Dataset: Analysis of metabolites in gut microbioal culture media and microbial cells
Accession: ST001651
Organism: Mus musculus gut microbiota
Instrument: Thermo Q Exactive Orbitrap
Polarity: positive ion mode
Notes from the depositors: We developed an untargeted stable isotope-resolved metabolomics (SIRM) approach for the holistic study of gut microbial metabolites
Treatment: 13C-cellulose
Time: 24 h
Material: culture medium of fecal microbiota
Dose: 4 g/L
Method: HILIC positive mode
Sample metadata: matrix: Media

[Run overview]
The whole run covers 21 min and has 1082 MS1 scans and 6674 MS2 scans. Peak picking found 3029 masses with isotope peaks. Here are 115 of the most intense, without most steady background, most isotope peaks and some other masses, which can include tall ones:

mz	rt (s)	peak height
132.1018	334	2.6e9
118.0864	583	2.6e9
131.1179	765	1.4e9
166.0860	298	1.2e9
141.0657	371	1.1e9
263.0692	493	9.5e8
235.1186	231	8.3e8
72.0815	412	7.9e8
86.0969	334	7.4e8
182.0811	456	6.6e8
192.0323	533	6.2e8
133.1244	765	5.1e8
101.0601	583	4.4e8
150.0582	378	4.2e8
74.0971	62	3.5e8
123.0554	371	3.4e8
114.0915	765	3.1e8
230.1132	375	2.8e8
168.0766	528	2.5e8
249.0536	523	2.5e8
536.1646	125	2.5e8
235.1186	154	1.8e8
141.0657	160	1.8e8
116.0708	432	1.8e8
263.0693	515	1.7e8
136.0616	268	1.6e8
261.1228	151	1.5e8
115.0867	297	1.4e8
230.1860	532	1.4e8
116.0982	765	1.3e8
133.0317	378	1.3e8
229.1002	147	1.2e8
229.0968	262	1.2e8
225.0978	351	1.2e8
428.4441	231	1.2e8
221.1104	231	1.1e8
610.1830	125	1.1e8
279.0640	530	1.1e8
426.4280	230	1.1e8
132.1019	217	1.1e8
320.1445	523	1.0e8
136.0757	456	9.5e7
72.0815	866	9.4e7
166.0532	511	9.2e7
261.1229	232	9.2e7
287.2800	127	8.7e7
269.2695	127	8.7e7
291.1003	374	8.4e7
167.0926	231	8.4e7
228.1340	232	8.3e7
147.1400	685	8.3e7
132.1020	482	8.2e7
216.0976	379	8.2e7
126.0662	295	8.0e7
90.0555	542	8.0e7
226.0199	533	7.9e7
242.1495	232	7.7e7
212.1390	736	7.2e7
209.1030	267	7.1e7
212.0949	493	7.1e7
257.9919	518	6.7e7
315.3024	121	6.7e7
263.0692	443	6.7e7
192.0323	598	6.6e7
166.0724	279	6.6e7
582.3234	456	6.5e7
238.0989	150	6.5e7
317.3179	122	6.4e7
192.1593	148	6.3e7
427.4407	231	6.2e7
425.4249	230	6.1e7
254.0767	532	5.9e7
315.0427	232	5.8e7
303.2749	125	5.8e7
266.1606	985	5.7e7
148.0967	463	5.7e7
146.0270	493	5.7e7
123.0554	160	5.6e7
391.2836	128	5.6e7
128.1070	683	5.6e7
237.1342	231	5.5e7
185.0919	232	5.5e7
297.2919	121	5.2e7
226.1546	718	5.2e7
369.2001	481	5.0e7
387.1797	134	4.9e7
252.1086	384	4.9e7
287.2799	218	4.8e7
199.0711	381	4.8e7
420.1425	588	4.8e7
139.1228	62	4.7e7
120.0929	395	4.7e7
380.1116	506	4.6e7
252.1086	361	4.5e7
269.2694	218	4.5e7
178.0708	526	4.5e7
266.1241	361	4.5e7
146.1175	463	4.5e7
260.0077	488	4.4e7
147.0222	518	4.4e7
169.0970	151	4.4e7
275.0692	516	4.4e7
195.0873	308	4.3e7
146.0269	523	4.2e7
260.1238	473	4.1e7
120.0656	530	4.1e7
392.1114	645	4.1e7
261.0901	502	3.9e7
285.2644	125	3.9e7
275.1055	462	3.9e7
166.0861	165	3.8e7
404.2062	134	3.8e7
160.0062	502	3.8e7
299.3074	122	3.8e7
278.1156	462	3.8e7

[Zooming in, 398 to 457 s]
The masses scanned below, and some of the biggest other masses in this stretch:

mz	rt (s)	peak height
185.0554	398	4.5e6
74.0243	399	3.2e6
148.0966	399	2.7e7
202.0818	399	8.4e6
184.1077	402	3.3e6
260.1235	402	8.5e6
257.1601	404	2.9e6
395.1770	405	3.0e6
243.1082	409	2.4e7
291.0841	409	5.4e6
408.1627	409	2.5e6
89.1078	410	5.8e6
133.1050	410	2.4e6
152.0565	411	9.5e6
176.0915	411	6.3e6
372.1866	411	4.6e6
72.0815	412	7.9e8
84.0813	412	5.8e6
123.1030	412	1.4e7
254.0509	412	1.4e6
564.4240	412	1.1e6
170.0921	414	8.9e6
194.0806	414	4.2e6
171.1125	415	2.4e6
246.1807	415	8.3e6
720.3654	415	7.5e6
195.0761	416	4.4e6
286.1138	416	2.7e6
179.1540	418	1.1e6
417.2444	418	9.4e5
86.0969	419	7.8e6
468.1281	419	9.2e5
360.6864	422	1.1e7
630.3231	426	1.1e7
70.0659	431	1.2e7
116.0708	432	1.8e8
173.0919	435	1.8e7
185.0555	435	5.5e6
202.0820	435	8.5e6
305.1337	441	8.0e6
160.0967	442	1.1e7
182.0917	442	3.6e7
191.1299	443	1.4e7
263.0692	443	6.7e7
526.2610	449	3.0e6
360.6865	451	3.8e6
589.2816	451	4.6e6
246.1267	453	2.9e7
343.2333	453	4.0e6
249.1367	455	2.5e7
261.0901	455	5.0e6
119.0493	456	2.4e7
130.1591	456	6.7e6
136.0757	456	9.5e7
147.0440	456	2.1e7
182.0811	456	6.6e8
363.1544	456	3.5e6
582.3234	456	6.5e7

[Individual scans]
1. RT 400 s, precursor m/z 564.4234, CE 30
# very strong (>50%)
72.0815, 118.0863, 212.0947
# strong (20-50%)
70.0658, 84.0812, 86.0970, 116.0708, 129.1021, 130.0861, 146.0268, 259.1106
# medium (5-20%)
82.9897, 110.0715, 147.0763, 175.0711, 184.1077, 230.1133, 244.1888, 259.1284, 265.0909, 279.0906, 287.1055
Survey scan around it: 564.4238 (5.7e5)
Fragments with one fitting formula: 147.0763 C5H11N2O3+, 118.0863 C5H12NO2+, 116.0708 C5H10NO2+, 86.0970 C5H12N+, 84.0812 C5H10N+, 72.0815 C4H10N+, 70.0658 C4H8N+. Commonly read as 86.0970 (leucine or isoleucine immonium), 84.0812 (lysine or pipecolate immonium), 70.0658 (proline immonium), though other structures fit. No formula scored well. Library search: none.

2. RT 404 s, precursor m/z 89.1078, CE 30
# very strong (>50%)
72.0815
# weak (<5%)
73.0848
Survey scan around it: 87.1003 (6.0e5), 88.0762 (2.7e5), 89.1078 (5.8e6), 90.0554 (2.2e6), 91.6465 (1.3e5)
Likely formula C4H12N2 ([M+H]+, ion C4H13N2+). Confidence 0.88. Likely class: Organonitrogen compounds.
Assigned peaks: 72.0815 = C4H10N+
Candidates for C4H12N2 [M+H]+, with the chance of each: Putrescine, NCCCCN: 0.45; none of these: 0.55

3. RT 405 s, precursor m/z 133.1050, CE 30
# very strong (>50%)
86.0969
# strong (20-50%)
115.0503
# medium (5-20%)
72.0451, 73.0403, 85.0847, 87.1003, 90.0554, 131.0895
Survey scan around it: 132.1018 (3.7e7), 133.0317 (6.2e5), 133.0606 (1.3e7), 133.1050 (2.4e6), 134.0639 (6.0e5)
Tentatively Leucine, CC(C)CC(N)C(=O)O or a related isomer (C6H13NO2, [M+H]+). What was isolated is the M+1 isotope of that ion. Confidence 0.57. The spectrum may be mixed.

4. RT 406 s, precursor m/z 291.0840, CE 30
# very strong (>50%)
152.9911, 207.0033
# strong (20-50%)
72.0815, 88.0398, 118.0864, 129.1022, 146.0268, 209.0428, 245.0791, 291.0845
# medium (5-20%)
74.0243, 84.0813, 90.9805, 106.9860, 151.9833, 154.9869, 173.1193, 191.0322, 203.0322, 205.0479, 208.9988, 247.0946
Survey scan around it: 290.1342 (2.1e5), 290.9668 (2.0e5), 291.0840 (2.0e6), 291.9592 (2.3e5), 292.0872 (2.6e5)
Neutral losses: CO2 to 247.0946, CH2O2 to 245.0791. Fragments with one fitting formula: 118.0864 C5H12NO2+, 88.0398 C3H6NO2+, 84.0813 C5H10N+, 74.0243 C2H4NO2+, 72.0815 C4H10N+. Formula candidates: C11H19N2O3S2+ 0.30. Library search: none.

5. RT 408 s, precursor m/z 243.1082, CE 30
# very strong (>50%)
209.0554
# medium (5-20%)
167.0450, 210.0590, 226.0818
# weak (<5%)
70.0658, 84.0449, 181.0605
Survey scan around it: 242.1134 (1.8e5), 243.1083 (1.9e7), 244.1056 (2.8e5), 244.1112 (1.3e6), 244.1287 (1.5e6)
Composition C9H15N4O4+; not identified further. Much of the strong signal is not assigned to this ion.

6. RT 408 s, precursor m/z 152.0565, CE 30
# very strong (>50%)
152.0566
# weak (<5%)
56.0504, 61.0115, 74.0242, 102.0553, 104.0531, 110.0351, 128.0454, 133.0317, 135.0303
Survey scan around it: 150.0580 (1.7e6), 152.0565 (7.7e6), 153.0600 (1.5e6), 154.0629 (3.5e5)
Neutral losses: NH3 to 135.0303, CH4S to 104.0531. Fragments with one fitting formula: 102.0553 C4H8NO2+, 74.0242 C2H4NO2+. No formula scored well. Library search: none.

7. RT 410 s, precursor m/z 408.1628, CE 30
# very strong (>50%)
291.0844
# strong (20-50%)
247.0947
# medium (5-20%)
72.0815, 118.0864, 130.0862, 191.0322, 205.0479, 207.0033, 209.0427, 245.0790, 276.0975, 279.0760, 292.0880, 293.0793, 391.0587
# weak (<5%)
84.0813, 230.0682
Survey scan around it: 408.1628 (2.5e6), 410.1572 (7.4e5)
Fragments with one fitting formula: 118.0864 C5H12NO2+, 72.0815 C4H10N+. No formula scored well. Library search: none.

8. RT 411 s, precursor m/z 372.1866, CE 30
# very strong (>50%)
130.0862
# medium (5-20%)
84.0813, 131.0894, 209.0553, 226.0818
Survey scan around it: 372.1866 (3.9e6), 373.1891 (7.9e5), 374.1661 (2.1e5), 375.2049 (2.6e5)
Best ion formula, uncertain: C14H30NO10+. This spectrum alone may not be enough to confirm it. Confidence 0.60.

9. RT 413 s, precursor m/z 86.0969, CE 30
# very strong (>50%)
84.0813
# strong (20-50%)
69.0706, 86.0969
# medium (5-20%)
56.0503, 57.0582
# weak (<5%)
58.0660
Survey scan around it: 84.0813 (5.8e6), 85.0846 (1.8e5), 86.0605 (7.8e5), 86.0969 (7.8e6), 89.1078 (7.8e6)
Likely formula C5H11N ([M+H]+, ion C5H12N+).

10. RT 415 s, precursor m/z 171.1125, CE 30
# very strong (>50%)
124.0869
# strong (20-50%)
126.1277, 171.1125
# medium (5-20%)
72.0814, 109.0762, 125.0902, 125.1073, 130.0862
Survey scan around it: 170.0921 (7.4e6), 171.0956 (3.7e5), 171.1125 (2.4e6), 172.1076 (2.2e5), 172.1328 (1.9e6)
Likely formula C8H14N2O2 ([M+H]+, ion C8H15N2O2+).

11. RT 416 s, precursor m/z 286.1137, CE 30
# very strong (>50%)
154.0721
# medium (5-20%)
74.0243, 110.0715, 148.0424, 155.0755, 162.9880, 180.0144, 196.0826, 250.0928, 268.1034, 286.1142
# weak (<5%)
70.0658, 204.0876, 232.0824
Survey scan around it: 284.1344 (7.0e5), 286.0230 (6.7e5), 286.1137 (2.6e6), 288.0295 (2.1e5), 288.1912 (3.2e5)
Likely formula C10H15N5O5 ([M+H]+, ion C10H16N5O5+). Confidence 0.77.
Assigned peaks: 70.0658 = C4H8N+; 74.0243 = C2H4NO2+; 110.0715 = C5H8N3+; 154.0721 = C5H8N5O+; 196.0826 = C7H10N5O2+; 232.0824 = C10H10N5O2+; 250.0928 = C10H12N5O3+; 268.1034 = C10H14N5O4+; 286.1142 = C10H16N5O5+ precursor

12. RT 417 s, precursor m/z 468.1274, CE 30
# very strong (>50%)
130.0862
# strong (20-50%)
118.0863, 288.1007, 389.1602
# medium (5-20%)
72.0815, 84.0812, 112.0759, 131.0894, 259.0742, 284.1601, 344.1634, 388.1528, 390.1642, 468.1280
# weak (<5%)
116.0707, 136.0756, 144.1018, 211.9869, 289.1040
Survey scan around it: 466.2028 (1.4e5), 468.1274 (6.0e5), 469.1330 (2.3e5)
Fragments with one fitting formula: 118.0863 C5H12NO2+, 84.0812 C5H10N+, 72.0815 C4H10N+. No formula scored well. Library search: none.

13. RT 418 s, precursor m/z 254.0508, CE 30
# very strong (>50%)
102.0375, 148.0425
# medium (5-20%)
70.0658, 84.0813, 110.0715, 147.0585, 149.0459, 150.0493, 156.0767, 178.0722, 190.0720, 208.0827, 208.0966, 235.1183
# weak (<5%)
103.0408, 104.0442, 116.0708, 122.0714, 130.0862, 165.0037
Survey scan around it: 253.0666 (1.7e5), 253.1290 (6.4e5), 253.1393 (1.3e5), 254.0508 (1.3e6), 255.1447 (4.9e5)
Fragments with one fitting formula: 70.0658 C4H8N+. Formula candidates: C8H16NO4S2+ 0.10. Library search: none.

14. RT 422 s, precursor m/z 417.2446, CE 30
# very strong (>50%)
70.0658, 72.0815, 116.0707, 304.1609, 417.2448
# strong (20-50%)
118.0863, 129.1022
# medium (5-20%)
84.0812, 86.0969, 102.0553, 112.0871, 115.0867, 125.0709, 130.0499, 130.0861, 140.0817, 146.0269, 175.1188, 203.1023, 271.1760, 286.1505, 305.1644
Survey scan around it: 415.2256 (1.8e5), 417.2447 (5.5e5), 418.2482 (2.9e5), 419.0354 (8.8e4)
Fragments with one fitting formula: 140.0817 C6H10N3O+, 130.0499 C5H8NO3+, 118.0863 C5H12NO2+, 116.0707 C5H10NO2+, 115.0867 C5H11N2O+, 102.0553 C4H8NO2+, 86.0969 C5H12N+, 84.0812 C5H10N+, 72.0815 C4H10N+, 70.0658 C4H8N+. Commonly read as 70.0658 (proline immonium), though other structures fit. No formula scored well. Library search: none. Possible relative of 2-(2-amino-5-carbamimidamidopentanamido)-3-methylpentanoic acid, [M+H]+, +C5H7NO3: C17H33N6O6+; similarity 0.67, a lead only.

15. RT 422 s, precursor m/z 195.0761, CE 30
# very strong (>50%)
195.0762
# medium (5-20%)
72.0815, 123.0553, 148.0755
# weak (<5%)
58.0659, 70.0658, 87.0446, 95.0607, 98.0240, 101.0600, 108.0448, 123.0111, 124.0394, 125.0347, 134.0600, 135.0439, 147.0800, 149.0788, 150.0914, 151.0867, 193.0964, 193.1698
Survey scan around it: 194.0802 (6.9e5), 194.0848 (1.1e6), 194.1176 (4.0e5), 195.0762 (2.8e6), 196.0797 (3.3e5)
Composition C9H11N2O3+; not identified further.

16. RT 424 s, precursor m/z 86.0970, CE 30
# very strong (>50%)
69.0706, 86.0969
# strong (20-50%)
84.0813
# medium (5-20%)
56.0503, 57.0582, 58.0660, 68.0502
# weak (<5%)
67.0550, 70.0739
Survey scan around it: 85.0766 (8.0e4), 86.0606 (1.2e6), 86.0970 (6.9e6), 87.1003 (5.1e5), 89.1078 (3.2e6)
Best ion formula, uncertain: C5H12N+. May be an in-source fragment. Confidence 0.80.
Assigned peaks: 56.0503 = C3H6N+; 58.0660 = C3H8N+; 69.0706 = C5H9+; 86.0969 = C5H12N+ precursor

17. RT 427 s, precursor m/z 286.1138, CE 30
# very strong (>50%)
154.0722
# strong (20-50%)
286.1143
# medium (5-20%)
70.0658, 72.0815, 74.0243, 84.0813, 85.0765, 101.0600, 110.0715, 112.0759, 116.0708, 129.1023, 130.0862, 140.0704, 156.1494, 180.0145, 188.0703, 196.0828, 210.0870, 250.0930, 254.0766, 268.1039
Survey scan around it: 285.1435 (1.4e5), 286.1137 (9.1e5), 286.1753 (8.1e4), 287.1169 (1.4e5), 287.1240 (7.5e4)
Likely formula C10H15N5O5 ([M+H]+, ion C10H16N5O5+). Confidence 0.77.
Assigned peaks: 70.0658 = C4H8N+; 72.0815 = C4H10N+; 74.0243 = C2H4NO2+; 84.0813 = C5H10N+; 85.0765 = C4H9N2+; 101.0600 = C5H9O2+; 110.0715 = C5H8N3+; 112.0759 = C6H10NO+; 116.0708 = C5H10NO2+; 129.1023 = C6H13N2O+; 130.0862 = C6H12NO2+; 140.0704 = C7H10NO2+; 154.0722 = C5H8N5O+; 188.0703 = C9H8N4O+•; 196.0828 = C7H10N5O2+; 210.0870 = C9H12N3O3+; 250.0930 = C10H12N5O3+; 268.1039 = C10H14N5O4+; 286.1143 = C10H16N5O5+ precursor

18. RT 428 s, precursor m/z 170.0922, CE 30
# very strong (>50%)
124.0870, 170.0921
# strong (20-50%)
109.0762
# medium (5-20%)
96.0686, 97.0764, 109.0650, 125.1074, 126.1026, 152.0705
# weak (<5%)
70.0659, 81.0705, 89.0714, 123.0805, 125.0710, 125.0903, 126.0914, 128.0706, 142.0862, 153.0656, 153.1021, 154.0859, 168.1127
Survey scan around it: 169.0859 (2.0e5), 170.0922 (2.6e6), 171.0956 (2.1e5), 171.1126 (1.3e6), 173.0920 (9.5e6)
Likely formula C7H11N3O2 ([M+H]+, ion C7H12N3O2+). This scan alone may not settle the call. Confidence 0.92.
Assigned peaks: 70.0659 = C4H8N+; 81.0705 = C6H9+; 89.0714 = C3H9N2O+; 97.0764 = C5H9N2+; 109.0762 = C6H9N2+; 124.0870 = C6H10N3+; 125.0710 = C6H9N2O+; 126.1026 = C6H12N3+; 128.0706 = C6H10NO2+; 153.0656 = C7H9N2O2+; 170.0921 = C7H12N3O2+ precursor
Candidates for C7H11N3O2 [M+H]+, with the chance of each: 3-methylhistidine, Cn1cncc1CC(N)C(=O)O: 0.14; 1-Methyl-L-histidine, Cn1cnc(CC(N)C(=O)O)c1: 0.08; none of these: 0.78

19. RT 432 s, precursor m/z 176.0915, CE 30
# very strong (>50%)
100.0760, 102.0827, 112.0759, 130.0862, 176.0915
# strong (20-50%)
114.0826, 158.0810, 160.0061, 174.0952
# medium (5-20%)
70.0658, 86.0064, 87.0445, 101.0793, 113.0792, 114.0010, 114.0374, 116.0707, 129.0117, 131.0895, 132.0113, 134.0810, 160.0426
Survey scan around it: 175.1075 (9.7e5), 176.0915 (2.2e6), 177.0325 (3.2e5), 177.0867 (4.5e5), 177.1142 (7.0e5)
Likely formula C7H13NO4 ([M+H]+, ion C7H14NO4+). Confidence 0.98.
Assigned peaks: 70.0658 = C4H8N+; 87.0445 = C4H7O2+; 100.0760 = C5H10NO+; 112.0759 = C6H10NO+; 116.0707 = C5H10NO2+; 130.0862 = C6H12NO2+; 134.0810 = C5H12NO3+; 158.0810 = C7H12NO3+; 176.0915 = C7H14NO4+ precursor

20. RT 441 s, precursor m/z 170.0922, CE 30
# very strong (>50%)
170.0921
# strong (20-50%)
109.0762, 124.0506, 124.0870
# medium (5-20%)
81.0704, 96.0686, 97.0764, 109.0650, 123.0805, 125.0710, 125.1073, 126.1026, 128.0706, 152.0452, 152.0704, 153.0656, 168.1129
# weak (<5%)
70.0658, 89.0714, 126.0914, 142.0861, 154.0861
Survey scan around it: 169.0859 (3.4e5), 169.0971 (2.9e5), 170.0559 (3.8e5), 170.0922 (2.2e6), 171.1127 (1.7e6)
Tentatively 1-Methyl-L-histidine, Cn1cnc(CC(N)C(=O)O)c1 (C7H11N3O2, [M+H]+). Confidence 0.61. Likely class: Carboxylic acids and derivatives.
Assigned peaks: 70.0658 = C4H8N+; 81.0704 = C6H9+; 89.0714 = C3H9N2O+; 97.0764 = C5H9N2+; 109.0762 = C6H9N2+; 124.0506 = C5H6N3O+; 124.0870 = C6H10N3+; 125.0710 = C6H9N2O+; 126.1026 = C6H12N3+; 128.0706 = C6H10NO2+; 153.0656 = C7H9N2O2+; 170.0921 = C7H12N3O2+ precursor
Candidates for C7H11N3O2 [M+H]+, with the chance of each: 1-Methyl-L-histidine, Cn1cnc(CC(N)C(=O)O)c1: 0.61; 3-methylhistidine, Cn1cncc1CC(N)C(=O)O: 0.34; none of these: 0.05

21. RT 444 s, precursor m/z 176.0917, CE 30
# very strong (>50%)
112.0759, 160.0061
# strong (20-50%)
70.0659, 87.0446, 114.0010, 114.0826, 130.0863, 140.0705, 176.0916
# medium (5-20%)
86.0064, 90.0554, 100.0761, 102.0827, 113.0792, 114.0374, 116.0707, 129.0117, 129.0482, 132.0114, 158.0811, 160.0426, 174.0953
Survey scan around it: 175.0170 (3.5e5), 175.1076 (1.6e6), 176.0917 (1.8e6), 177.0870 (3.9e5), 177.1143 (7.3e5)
Likely formula C7H13NO4 ([M+H]+, ion C7H14NO4+). Confidence 0.97. Likely class: Carboxylic acids and derivatives.
Assigned peaks: 70.0659 = C4H8N+; 87.0446 = C4H7O2+; 90.0554 = C3H8NO2+; 100.0761 = C5H10NO+; 112.0759 = C6H10NO+; 116.0707 = C5H10NO2+; 130.0863 = C6H12NO2+; 140.0705 = C7H10NO2+; 158.0811 = C7H12NO3+; 176.0916 = C7H14NO4+ precursor

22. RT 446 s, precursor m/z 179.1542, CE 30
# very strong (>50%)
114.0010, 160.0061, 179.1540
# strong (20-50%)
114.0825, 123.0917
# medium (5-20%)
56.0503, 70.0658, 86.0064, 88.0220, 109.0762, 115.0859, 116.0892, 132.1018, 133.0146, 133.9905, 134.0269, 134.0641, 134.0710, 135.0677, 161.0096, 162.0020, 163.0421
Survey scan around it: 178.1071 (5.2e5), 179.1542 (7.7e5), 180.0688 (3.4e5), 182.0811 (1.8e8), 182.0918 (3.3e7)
Best ion formula, uncertain: C11H19N2+. This spectrum alone may not be enough to confirm it. Much of the strong signal is not assigned to this ion.

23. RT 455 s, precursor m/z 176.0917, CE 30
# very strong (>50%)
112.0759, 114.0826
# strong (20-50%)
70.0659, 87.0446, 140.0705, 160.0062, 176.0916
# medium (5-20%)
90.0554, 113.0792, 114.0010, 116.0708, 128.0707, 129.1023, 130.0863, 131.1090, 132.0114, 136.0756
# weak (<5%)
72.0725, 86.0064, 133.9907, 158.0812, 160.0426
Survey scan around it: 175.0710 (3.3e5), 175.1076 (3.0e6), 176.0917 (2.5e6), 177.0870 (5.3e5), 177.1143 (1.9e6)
Likely formula C7H13NO4 ([M+H]+, ion C7H14NO4+). Confidence 0.98. Likely class: Carboxylic acids and derivatives.
Assigned peaks: 70.0659 = C4H8N+; 87.0446 = C4H7O2+; 90.0554 = C3H8NO2+; 112.0759 = C6H10NO+; 116.0708 = C5H10NO2+; 128.0707 = C6H10NO2+; 130.0863 = C6H12NO2+; 140.0705 = C7H10NO2+; 158.0812 = C7H12NO3+; 176.0916 = C7H14NO4+ precursor

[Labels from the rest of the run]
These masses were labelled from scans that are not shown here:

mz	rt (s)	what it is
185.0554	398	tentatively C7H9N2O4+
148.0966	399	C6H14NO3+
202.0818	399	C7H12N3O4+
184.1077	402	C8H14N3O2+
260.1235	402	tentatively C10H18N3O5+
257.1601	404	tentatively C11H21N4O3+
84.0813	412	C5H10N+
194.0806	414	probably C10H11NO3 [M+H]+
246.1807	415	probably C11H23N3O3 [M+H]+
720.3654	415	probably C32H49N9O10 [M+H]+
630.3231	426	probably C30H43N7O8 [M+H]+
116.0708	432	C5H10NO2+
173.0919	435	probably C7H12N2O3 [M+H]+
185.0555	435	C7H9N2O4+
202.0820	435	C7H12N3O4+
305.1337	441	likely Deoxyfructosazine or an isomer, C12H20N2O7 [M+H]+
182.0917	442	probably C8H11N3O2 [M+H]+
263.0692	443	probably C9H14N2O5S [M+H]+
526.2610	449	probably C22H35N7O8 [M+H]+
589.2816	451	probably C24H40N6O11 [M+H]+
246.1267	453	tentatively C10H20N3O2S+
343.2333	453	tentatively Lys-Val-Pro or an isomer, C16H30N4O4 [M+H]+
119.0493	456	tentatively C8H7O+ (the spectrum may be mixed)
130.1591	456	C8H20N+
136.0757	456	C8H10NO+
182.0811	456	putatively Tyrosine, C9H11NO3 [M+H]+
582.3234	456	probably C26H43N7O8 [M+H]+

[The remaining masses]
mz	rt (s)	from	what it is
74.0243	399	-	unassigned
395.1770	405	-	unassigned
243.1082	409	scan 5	probably C9H15N4O4+ (the spectrum may be mixed)
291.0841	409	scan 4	unassigned
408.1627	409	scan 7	unassigned
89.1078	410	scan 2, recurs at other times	probably C4H12N2 [M+H]+ (perhaps background, or a peak's tail)
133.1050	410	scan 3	perhaps an isotope peak of C6H14NO2+
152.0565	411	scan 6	unassigned
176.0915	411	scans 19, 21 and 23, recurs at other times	probably C7H13NO4 [M+H]+ (perhaps background, or a peak's tail)
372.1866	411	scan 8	tentatively C14H30NO10+
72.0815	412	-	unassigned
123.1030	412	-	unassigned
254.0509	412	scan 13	unassigned
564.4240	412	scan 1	unassigned
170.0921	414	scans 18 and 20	tentatively 1-Methyl-L-histidine, C7H11N3O2 [M+H]+
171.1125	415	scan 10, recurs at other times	probably C8H14N2O2 [M+H]+ (perhaps background, or a peak's tail)
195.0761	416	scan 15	probably C9H11N2O3+
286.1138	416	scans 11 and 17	probably C10H15N5O5 [M+H]+
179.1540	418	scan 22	tentatively C11H19N2+ (the spectrum may be mixed)
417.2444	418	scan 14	unassigned
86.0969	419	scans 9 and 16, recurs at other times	probably C5H11N [M+H]+ (perhaps background, or a peak's tail)
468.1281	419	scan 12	unassigned
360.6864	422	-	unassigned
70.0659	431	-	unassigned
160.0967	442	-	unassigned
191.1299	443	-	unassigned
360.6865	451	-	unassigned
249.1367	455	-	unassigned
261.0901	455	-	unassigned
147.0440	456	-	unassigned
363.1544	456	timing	probably [2M+H]+ of the molecule that gives 182.0811 (putatively Tyrosine)

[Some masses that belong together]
- At 456 s, 2 masses probably come from one molecule, putatively Tyrosine (C9H11NO3): 182.0811 [M+H]+ and 363.1544 [2M+H]+.